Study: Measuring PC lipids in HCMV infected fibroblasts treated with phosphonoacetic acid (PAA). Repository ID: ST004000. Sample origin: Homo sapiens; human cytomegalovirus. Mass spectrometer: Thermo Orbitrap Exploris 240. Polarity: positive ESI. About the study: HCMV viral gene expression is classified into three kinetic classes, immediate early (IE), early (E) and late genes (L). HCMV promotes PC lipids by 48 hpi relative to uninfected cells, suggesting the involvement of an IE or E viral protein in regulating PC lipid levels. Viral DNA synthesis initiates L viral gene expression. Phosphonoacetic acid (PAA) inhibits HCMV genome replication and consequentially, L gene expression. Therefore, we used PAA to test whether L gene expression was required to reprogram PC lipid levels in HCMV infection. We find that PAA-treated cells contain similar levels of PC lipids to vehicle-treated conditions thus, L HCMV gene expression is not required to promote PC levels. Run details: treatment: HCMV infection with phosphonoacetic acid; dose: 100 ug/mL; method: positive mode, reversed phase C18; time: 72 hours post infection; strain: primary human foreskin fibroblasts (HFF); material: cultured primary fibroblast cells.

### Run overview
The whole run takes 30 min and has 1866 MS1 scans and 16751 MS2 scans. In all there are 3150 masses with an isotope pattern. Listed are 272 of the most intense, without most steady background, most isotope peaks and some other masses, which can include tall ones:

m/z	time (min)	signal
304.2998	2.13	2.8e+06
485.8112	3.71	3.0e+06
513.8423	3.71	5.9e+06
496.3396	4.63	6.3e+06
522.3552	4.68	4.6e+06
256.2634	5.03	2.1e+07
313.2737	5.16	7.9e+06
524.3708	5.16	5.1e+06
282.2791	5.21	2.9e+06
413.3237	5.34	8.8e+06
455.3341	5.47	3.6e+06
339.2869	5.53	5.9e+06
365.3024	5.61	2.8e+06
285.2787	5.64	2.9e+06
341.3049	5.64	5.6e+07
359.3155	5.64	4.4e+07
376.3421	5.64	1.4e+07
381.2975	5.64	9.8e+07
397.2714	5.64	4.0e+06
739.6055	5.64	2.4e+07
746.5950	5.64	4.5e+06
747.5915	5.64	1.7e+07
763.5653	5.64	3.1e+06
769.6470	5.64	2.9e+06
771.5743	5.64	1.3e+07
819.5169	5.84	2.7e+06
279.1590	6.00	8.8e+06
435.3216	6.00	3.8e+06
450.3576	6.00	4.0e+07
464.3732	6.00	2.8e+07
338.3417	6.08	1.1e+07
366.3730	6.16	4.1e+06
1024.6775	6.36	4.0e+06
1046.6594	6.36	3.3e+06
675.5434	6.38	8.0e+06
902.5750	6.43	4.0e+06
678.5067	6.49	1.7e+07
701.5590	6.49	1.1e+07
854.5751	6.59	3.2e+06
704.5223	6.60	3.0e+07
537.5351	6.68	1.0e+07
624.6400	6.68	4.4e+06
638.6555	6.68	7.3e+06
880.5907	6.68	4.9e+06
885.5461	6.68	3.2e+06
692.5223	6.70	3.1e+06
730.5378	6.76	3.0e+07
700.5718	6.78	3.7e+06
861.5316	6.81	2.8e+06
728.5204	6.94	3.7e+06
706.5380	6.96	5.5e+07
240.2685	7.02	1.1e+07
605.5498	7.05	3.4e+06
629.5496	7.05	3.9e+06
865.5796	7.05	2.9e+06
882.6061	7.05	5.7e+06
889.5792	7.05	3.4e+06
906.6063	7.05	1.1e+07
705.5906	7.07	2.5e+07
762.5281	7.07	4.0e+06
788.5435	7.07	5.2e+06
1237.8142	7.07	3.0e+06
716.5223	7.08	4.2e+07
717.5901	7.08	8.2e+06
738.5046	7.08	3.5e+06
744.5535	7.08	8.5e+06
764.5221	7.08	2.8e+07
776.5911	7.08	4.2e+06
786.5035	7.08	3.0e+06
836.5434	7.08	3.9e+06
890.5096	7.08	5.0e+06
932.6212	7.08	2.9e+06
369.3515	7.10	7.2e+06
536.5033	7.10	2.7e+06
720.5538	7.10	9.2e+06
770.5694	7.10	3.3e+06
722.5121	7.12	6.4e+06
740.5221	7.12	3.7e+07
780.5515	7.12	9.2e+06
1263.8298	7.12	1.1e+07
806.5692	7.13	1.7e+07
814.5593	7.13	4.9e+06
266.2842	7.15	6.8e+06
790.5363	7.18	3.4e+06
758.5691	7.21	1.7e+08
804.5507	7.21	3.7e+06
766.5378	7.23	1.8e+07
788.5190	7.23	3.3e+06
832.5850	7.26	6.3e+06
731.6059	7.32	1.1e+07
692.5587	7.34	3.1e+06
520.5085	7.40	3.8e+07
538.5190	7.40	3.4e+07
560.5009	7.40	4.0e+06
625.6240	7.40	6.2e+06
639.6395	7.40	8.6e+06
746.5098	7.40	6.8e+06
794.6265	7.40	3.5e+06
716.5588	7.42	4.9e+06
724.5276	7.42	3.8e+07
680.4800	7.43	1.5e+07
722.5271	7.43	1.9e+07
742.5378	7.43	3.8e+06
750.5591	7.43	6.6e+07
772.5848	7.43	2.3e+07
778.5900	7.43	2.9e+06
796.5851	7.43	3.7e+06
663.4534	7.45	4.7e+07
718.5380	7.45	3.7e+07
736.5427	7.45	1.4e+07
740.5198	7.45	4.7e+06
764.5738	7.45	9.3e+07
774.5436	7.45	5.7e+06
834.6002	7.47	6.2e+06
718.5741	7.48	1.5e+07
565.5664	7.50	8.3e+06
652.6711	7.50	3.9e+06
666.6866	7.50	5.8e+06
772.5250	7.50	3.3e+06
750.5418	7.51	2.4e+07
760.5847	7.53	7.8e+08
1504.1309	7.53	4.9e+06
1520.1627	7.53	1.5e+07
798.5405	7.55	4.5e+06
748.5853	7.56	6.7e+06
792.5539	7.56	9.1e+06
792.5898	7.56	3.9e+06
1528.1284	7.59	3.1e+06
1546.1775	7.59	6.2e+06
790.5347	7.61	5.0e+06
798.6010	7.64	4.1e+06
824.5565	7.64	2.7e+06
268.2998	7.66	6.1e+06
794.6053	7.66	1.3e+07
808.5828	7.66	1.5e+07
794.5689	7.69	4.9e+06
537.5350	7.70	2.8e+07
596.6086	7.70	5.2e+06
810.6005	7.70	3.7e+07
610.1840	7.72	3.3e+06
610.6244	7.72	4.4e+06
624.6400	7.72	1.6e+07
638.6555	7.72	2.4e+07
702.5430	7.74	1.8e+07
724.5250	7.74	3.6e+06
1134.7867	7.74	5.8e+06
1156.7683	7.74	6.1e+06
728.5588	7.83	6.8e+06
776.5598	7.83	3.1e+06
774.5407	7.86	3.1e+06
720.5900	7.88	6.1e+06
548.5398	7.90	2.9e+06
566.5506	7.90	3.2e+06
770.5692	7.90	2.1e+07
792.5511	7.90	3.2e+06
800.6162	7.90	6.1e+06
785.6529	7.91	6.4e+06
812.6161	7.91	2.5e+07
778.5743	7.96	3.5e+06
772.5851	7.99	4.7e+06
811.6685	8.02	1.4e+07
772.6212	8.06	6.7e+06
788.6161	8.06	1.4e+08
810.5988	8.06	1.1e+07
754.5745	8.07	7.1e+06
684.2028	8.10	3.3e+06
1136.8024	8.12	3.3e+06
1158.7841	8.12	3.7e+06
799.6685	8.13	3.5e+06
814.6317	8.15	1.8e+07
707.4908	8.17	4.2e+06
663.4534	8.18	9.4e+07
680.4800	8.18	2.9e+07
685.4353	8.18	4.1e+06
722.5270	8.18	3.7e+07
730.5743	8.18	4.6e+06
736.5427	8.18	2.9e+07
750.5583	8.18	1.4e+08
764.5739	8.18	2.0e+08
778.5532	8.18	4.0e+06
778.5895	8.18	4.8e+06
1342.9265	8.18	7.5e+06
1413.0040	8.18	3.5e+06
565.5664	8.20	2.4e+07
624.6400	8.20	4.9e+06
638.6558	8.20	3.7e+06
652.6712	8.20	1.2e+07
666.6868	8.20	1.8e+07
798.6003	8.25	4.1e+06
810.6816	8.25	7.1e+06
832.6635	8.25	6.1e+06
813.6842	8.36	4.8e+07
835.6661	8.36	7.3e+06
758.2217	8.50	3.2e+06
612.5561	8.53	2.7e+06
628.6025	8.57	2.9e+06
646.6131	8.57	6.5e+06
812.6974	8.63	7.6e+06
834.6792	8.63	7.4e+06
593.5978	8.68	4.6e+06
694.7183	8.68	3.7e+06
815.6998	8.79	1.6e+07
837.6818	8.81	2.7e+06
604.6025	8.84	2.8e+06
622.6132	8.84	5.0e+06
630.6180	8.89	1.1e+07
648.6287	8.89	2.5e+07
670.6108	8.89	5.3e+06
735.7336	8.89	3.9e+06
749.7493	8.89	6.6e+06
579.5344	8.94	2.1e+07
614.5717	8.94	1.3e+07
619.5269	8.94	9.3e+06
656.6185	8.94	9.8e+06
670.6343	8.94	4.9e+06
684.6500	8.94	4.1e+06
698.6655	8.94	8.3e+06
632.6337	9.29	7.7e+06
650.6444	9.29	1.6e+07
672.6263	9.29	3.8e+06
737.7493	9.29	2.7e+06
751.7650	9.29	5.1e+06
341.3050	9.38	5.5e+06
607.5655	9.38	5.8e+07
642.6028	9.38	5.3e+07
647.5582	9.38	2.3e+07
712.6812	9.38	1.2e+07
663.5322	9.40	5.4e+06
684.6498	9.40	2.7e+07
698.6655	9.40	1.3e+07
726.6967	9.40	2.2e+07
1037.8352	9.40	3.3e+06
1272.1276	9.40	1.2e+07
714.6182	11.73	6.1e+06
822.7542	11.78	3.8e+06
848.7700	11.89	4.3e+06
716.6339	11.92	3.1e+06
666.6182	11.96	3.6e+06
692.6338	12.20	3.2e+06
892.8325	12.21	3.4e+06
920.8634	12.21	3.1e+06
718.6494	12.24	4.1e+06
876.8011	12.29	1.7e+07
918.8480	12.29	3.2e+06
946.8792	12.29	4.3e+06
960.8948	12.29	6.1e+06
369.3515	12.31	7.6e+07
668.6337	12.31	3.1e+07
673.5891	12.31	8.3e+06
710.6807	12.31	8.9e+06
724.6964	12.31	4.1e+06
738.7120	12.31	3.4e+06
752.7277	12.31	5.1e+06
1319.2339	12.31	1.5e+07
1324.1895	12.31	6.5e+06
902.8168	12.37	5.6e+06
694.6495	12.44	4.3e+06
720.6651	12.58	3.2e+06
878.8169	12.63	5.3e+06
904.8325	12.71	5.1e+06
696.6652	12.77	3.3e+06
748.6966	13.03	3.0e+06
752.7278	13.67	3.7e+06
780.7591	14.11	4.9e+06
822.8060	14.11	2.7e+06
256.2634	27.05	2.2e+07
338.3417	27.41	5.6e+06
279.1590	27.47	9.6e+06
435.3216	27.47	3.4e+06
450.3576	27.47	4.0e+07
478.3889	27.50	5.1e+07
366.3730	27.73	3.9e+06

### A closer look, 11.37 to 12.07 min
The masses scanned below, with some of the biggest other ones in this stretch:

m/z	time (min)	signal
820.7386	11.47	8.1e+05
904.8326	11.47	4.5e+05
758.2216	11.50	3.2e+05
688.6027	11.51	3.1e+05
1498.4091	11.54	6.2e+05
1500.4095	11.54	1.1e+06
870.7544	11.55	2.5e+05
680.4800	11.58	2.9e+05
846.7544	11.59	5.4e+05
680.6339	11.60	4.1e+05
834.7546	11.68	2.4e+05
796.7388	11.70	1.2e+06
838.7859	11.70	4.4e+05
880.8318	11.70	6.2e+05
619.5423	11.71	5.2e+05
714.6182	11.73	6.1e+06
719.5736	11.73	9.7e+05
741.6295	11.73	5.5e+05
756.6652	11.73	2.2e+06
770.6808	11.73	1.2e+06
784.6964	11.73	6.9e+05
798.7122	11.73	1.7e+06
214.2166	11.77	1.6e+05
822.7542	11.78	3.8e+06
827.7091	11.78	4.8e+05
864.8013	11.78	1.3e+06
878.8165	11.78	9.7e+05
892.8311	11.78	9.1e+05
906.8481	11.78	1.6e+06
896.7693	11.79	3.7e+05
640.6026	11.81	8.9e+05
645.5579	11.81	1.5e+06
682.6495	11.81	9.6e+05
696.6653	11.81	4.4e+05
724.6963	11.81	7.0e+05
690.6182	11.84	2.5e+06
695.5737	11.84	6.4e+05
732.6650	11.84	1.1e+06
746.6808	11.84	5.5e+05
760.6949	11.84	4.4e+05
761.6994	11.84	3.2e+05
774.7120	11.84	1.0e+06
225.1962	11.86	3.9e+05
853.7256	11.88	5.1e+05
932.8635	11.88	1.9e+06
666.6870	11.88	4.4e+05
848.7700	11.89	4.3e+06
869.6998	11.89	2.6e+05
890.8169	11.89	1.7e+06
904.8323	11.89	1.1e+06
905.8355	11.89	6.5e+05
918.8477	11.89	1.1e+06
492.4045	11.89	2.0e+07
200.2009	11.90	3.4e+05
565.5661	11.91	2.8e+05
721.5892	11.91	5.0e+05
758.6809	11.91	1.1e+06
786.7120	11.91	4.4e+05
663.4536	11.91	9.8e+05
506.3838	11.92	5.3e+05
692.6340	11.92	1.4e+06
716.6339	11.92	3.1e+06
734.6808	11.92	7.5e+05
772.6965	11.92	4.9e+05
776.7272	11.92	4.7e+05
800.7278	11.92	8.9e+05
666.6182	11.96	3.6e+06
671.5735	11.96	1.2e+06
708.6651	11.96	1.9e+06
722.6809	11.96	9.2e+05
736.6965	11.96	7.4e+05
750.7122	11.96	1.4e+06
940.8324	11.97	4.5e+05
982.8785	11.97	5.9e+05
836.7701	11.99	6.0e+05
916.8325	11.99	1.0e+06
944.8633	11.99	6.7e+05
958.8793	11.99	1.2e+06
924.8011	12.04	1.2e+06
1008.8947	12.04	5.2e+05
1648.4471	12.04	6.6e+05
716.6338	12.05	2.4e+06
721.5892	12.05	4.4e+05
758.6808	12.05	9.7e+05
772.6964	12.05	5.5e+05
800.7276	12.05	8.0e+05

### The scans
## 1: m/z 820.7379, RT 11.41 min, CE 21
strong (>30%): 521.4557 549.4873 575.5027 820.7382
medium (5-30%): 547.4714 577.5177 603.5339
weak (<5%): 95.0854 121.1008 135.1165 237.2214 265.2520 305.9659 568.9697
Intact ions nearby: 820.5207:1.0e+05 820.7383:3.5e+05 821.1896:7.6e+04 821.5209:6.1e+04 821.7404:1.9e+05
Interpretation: Level 3: TG 48:2 | C51H94O6 | [M+NH4]+.

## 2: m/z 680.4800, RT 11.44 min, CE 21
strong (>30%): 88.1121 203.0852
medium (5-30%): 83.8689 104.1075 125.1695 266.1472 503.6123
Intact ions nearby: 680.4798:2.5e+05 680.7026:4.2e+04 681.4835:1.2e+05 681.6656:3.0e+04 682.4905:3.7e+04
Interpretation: Ion formula C42H67NO4P+; adduct and structure open. This ion alone may not settle the call.

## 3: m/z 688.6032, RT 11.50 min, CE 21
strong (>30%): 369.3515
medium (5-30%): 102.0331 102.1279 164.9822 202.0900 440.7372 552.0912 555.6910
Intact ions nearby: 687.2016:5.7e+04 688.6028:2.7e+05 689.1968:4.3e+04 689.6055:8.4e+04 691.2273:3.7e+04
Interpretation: CE 20:5, C47H74O2, [M+NH4]+; cholesteryl ester by its class-specific fragments.

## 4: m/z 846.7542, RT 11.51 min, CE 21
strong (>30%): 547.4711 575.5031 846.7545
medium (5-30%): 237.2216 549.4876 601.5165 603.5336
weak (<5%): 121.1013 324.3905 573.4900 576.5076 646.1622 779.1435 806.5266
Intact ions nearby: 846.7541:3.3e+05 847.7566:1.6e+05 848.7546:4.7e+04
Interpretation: triacylglycerol; TG 50:3; C53H96O6; [M+NH4]+.

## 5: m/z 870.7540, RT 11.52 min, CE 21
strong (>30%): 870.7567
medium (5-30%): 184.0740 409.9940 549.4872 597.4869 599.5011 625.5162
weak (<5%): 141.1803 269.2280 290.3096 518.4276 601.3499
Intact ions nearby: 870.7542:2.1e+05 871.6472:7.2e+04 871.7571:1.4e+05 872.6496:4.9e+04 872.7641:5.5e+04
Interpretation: Lipid: TG 52:5 (C55H96O6, [M+NH4]+).

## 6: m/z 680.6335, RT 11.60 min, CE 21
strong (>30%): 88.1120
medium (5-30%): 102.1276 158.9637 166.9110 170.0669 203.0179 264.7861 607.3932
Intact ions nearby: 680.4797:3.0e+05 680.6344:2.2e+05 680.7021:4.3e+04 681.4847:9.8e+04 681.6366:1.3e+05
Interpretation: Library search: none. Candidate ion formulas, none certain: C46H82NO2+, score 0.38. The spectrum may be mixed.

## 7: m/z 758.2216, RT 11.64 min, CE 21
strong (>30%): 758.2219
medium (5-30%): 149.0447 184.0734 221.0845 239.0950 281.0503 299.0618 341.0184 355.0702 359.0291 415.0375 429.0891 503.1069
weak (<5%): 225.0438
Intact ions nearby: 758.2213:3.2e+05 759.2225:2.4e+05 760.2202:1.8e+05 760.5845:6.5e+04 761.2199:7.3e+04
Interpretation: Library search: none. Formula: undetermined.

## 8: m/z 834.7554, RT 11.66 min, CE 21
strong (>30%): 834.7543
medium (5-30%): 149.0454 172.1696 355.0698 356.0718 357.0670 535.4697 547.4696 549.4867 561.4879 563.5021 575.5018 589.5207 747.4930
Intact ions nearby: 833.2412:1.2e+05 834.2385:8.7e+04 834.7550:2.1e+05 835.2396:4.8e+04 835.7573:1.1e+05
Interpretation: Formula only (level 4): ion C52H100NO6+; adduct uncertain.

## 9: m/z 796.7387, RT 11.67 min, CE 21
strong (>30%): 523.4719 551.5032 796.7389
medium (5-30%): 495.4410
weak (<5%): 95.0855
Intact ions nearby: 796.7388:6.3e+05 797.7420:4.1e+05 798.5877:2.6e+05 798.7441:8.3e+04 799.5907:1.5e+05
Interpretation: triacylglycerol; TG 46:0; C49H94O6; [M+NH4]+.

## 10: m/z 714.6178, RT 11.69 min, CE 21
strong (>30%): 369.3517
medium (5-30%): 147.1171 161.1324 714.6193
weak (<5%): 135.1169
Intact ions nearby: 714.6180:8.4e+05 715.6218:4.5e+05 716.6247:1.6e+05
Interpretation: [M+NH4]+ of CE 22:6, C49H76O2 (rule-based lipid annotation). The chain is known only by its carbons and double bonds.

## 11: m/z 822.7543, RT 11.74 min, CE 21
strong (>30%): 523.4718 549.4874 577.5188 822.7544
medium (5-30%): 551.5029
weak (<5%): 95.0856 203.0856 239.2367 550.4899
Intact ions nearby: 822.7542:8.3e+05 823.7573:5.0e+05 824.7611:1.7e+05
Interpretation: Level 3: TG 48:1 | C51H96O6 | [M+NH4]+. Only the total of carbons and double bonds is known.

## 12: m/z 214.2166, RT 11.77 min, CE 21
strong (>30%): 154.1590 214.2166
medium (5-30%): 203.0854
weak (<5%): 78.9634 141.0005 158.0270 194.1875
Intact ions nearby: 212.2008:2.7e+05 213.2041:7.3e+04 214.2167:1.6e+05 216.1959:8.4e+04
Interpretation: Likely formula C13H27NO ([M+H]+, ion C13H28NO+).

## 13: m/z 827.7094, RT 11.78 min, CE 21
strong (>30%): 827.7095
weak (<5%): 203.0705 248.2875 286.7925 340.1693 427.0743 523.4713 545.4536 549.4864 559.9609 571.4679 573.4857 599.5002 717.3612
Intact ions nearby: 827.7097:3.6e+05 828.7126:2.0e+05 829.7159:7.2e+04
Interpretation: Comes out with scan 11, and the two masses fit one molecule, C51H96O6, as [M+NH4]+ there and [M+Na]+ here. So this ion is probably C51H96NaO6+.

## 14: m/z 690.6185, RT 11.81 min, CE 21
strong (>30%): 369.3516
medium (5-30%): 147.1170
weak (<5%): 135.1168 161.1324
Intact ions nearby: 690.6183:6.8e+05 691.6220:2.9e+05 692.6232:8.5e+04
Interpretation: Lipid: CE 20:4 (C47H76O2, [M+NH4]+). Double-bond position and branching are not determined.

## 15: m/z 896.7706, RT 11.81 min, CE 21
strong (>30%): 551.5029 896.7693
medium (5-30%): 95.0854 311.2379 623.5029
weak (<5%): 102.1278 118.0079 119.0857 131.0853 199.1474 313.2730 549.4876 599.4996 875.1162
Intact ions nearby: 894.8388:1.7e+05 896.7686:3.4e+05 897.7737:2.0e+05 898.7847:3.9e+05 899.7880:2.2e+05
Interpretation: [M+NH4]+ of TG 54:6, C57H98O6 (rule-based lipid annotation). Only the total of carbons and double bonds is known.

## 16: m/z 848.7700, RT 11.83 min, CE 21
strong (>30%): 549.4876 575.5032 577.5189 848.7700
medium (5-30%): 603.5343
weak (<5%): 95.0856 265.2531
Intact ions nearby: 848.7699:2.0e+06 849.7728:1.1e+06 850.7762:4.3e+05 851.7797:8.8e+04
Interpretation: triacylglycerol; TG 50:2; C53H98O6; [M+NH4]+.

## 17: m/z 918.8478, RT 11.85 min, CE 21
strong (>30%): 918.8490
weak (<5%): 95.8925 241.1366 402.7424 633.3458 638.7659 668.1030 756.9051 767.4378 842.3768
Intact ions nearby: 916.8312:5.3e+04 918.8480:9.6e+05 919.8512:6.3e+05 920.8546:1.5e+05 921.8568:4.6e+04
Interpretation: Tentative composition C58H112NO6+. A better scan would help confirm this.

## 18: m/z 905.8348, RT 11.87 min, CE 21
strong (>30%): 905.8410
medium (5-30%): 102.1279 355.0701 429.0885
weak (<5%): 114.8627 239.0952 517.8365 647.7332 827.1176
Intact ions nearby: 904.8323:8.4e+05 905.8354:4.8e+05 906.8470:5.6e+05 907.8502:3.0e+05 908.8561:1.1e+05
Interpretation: Tentative composition C57H110NO6+. The selected precursor is its M+1 isotope peak.

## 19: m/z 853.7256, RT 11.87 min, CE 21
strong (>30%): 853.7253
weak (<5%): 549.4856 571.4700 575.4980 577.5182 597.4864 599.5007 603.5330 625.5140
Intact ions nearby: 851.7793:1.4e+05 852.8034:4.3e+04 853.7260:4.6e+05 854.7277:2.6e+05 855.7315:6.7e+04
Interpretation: Comes out with scan 16, and the two masses fit one molecule, C53H98O6, as [M+NH4]+ there and [M+Na]+ here. So this ion is probably C53H98NaO6+.

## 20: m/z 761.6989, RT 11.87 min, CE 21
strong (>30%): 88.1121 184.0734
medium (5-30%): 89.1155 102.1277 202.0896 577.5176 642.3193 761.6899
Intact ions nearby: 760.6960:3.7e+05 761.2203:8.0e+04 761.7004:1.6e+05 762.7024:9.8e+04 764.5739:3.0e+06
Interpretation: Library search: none. Formula: undetermined.

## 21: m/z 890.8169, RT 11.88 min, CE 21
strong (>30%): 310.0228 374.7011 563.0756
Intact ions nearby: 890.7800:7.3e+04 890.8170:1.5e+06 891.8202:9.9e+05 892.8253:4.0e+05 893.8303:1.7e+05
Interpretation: Tentative composition C56H108NO6+. A better scan would help confirm this. Much of the strong signal is not assigned to this ion.

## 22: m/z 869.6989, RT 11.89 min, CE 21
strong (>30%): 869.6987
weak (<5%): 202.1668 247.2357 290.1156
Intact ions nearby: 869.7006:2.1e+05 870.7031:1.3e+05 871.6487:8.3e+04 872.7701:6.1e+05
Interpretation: Elutes with scan 16, and together they fit one molecule, C53H98O6, as [M+NH4]+ there and [M+K]+ here. That would make the ion C53H98KO6+.

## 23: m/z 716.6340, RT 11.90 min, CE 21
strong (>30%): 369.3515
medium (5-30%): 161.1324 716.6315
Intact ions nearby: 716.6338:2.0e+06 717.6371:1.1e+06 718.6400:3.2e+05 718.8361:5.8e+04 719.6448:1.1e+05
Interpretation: Level 3: CE 22:5 | C49H78O2 | [M+NH4]+.

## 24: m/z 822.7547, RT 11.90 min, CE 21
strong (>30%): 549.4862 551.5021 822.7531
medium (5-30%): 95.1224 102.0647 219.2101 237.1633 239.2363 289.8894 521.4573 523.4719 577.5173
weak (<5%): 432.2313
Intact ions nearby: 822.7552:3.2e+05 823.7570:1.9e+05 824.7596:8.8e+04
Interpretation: Level 3: TG 48:1 | C51H96O6 | [M+NH4]+. Only the total of carbons and double bonds is known.

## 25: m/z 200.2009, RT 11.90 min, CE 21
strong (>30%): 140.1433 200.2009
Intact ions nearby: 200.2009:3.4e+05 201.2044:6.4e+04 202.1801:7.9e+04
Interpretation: Likely formula C12H25NO ([M+H]+, ion C12H26NO+).

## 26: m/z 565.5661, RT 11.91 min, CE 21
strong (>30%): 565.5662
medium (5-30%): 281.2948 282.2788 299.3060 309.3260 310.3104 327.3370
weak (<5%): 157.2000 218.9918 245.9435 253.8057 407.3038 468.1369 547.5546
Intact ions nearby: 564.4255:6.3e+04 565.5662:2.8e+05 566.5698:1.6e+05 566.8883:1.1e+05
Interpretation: Likely N-[2-(hexadecanoylamino)ethyl]octadecanamide, CCCCCCCCCCCCCCCCCC(=O)NCCNC(=O)CCCCCCCCCCCCCCC or a close isomer (C36H72N2O2, [M+H]+).

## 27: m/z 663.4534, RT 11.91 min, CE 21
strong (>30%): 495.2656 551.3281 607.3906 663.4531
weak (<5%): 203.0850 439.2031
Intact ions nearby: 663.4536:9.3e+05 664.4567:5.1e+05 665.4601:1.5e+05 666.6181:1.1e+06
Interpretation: Likely Tris(2,4-di-tert-butylphenyl)phosphate, CC(C)(C)c1ccc(OP(=O)(Oc2ccc(C(C)(C)C)cc2C(C)(C)C)Oc2ccc(C(C)(C)C)cc2C(C)(C)C)c(C(C)(C)C)c1 (C42H63O4P, [M+H]+). Class: Organic phosphoric acids and derivatives.
Structure candidates for C42H63O4P [M+H]+, most likely first: Tris(2,4-di-tert-butylphenyl)phosphate, CC(C)(C)c1ccc(OP(=O)(Oc2ccc(C(C)(C)C)cc2C(C)(C)C)Oc2ccc(C(C)(C)C)cc2C(C)(C)C)c(C(C)(C)C)c1, p=0.81 | not listed, p=0.19

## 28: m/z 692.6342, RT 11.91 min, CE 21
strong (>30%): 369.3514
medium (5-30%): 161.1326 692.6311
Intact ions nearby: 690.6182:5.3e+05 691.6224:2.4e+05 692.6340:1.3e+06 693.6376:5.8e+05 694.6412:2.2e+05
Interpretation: cholesteryl ester; CE 20:3; C47H78O2; [M+NH4]+. The chain is known only by its carbons and double bonds.

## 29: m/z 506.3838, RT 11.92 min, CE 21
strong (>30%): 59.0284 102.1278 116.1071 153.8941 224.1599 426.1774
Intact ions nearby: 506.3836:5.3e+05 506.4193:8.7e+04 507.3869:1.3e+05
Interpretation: Tentative composition C30H52NO5+. A better scan would help confirm this. Much of the strong signal is not assigned to this ion.

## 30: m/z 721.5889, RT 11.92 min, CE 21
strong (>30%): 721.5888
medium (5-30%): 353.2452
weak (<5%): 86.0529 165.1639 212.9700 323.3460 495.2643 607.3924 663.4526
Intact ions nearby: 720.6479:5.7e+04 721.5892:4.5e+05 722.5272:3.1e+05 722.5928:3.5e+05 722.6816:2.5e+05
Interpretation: Appears at about the same time as scan 23, and the two masses fit one molecule, C49H78O2, as [M+NH4]+ there and [M+Na]+ here. A weak lead: CE 22:5, C49H78O2, [M+Na]+. This ion alone may not settle the call.

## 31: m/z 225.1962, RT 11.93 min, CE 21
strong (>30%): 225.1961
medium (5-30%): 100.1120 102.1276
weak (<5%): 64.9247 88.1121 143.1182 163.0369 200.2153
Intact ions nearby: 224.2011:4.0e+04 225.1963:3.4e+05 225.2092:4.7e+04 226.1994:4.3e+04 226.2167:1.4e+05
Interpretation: Best structure, with high confidence: Dicyclohexylurea, O=C(NC1CCCCC1)NC1CCCCC1 (C13H24N2O, [M+H]+). Class: Organic carbonic acids and derivatives.
Structure candidates for C13H24N2O [M+H]+, most likely first: Dicyclohexylurea, O=C(NC1CCCCC1)NC1CCCCC1, p=0.92 | not listed, p=0.08

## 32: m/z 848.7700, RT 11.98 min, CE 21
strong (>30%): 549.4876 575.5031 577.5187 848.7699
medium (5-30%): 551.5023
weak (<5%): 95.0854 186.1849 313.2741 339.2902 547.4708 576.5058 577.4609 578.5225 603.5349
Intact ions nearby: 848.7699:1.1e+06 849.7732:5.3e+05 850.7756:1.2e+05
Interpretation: [M+NH4]+ of TG 50:2, C53H98O6 (rule-based lipid annotation). Only the total of carbons and double bonds is known.

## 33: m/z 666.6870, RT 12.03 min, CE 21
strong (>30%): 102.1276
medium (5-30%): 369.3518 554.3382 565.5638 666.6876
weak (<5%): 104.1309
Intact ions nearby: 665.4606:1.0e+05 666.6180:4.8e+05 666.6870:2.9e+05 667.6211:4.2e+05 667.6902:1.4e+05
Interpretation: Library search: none. Candidate ion formulas, none certain: C42H88N3O2+, score 0.08. The spectrum may be mixed.

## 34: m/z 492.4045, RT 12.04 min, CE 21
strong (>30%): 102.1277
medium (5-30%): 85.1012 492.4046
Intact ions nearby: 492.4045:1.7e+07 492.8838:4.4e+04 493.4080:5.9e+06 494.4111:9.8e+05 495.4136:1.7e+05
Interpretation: Tentatively CCCCCCNC(=O)CCC(C)C1CCC2C3C(O)CC4CC(O)CCC4(C)C3CC(O)C12C (C30H53NO4, [M+H]+).
Structure candidates for C30H53NO4 [M+H]+, most likely first: CCCCCCNC(=O)CCC(C)C1CCC2C3C(O)CC4CC(O)CCC4(C)C3CC(O)C12C, p=0.51 | CCCCCCNC(=O)CCC(C)C1CCC2C3C(O)C(O)C4CC(O)CCC4(C)C3CCC12C (in silico), p=0.04 | not listed, p=0.45

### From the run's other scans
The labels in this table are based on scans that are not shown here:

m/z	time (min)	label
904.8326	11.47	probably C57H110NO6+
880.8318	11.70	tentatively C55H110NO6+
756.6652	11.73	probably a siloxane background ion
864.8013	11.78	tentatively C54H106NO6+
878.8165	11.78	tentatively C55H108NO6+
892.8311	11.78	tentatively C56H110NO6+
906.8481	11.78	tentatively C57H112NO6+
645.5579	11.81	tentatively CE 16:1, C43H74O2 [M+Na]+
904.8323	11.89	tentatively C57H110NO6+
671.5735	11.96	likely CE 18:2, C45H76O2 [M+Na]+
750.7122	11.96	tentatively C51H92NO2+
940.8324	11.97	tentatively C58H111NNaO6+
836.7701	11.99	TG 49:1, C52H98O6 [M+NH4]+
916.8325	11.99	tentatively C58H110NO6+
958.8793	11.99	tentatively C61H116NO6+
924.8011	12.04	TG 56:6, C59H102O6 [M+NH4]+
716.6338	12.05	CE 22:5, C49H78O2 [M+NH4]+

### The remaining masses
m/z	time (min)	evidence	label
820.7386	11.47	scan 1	TG 48:2, C51H94O6 [M+NH4]+
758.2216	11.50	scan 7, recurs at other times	unassigned (perhaps background, or a peak's tail)
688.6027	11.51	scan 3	CE 20:5, C47H74O2 [M+NH4]+
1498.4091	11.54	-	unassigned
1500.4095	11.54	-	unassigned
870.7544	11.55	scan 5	TG 52:5, C55H96O6 [M+NH4]+
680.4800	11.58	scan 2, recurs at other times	probably C42H67NO4P+ (perhaps background, or a peak's tail)
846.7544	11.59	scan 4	TG 50:3, C53H96O6 [M+NH4]+
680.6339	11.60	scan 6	unassigned
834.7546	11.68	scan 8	C52H100NO6+
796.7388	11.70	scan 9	TG 46:0, C49H94O6 [M+NH4]+
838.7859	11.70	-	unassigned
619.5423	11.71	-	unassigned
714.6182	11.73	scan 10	CE 22:6, C49H76O2 [M+NH4]+
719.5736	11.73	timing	probably [M+Na]+ of the molecule that gives 714.6182 (CE 22:6)
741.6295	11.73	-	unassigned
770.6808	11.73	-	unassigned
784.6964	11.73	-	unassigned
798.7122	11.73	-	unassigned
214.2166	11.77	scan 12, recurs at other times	probably C13H27NO [M+H]+ (perhaps background, or a peak's tail)
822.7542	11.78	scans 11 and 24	TG 48:1, C51H96O6 [M+NH4]+
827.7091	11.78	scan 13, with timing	probably [M+Na]+ of the molecule that gives 822.7542 (TG 48:1)
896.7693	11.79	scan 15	TG 54:6, C57H98O6 [M+NH4]+
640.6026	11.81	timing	probably [M+NH4]+ of the molecule that gives 645.5579 (tentatively CE 16:1)
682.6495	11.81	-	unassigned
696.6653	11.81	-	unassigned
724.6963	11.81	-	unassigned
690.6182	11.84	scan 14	CE 20:4, C47H76O2 [M+NH4]+
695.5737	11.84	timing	probably [M+Na]+ of the molecule that gives 690.6182 (CE 20:4)
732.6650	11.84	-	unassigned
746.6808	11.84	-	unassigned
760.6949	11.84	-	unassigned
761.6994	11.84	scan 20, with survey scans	probably an isotope peak of 760.6949
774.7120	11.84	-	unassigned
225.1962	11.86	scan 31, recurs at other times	Dicyclohexylurea, C13H24N2O [M+H]+, usually a lab contaminant (perhaps background, or a peak's tail)
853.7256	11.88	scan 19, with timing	probably [M+Na]+ of the molecule that gives 848.7700 (TG 50:2)
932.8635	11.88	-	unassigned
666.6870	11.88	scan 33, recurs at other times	unassigned (perhaps background, or a peak's tail)
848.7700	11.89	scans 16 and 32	TG 50:2, C53H98O6 [M+NH4]+
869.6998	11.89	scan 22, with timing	probably [M+K]+ of the molecule that gives 848.7700 (TG 50:2)
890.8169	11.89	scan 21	tentatively C56H108NO6+ (the spectrum may be mixed)
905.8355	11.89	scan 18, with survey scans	probably an isotope peak of 904.8323
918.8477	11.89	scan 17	tentatively C58H112NO6+
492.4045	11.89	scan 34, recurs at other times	tentatively CCCCCCNC(=O)CCC(C)C1CCC2C3C(O)CC4CC(O)CCC4(C)C3CC(O)C12C, C30H53NO4 [M+H]+ (perhaps background, or a peak's tail)
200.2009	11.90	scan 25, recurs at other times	probably C12H25NO [M+H]+ (perhaps background, or a peak's tail)
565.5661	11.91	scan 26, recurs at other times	likely N-[2-(hexadecanoylamino)ethyl]octadecanamide or an isomer, C36H72N2O2 [M+H]+, usually a lab contaminant (perhaps background, or a peak's tail)
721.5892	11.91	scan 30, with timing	probably [M+Na]+ of the molecule that gives 716.6339 (CE 22:5)
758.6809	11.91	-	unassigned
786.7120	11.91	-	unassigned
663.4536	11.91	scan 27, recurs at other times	likely Tris(2,4-di-tert-butylphenyl)phosphate, C42H63O4P [M+H]+, usually a lab contaminant (perhaps background, or a peak's tail)
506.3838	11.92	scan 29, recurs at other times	tentatively C30H52NO5+ (the spectrum may be mixed) (perhaps background, or a peak's tail)
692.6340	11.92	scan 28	CE 20:3, C47H78O2 [M+NH4]+
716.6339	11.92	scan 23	CE 22:5, C49H78O2 [M+NH4]+
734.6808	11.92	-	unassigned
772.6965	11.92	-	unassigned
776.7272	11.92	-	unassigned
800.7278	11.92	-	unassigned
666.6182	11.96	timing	probably [M+NH4]+ of the molecule that gives 671.5735 (likely CE 18:2)
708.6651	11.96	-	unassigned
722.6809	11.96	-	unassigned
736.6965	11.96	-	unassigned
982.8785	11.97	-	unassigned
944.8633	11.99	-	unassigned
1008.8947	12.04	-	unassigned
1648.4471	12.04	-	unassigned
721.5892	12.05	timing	probably [M+Na]+ of the molecule that gives 716.6338 (CE 22:5)
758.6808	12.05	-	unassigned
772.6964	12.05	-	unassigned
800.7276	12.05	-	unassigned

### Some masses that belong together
- At 11.73 min, 2 masses probably come from one molecule, CE 22:6 (C49H76O2): 714.6182 [M+NH4]+ and 719.5736 [M+Na]+.
- At 11.78 min, 2 masses probably come from one molecule, TG 48:1 (C51H96O6): 822.7542 [M+NH4]+ and 827.7091 [M+Na]+.
- At 11.81 min, 2 masses probably come from one molecule, tentatively CE 16:1 (C43H74O2): 645.5579 [M+Na]+ and 640.6026 [M+NH4]+.
- At 11.84 min, 2 masses probably come from one molecule, CE 20:4 (C47H76O2): 690.6182 [M+NH4]+ and 695.5737 [M+Na]+.
- At 11.89 min, 3 masses probably come from one molecule, TG 50:2 (C53H98O6): 848.7700 [M+NH4]+, 853.7256 [M+Na]+ and 869.6998 [M+K]+.
- At 11.92 min, 2 masses probably come from one molecule, CE 22:5 (C49H78O2): 716.6339 [M+NH4]+ and 721.5892 [M+Na]+.
- At 11.96 min, 2 masses probably come from one molecule, likely CE 18:2 (C45H76O2): 671.5735 [M+Na]+ and 666.6182 [M+NH4]+.
- At 12.05 min, 2 masses probably come from one molecule, CE 22:5 (C49H78O2): 716.6338 [M+NH4]+ and 721.5892 [M+Na]+.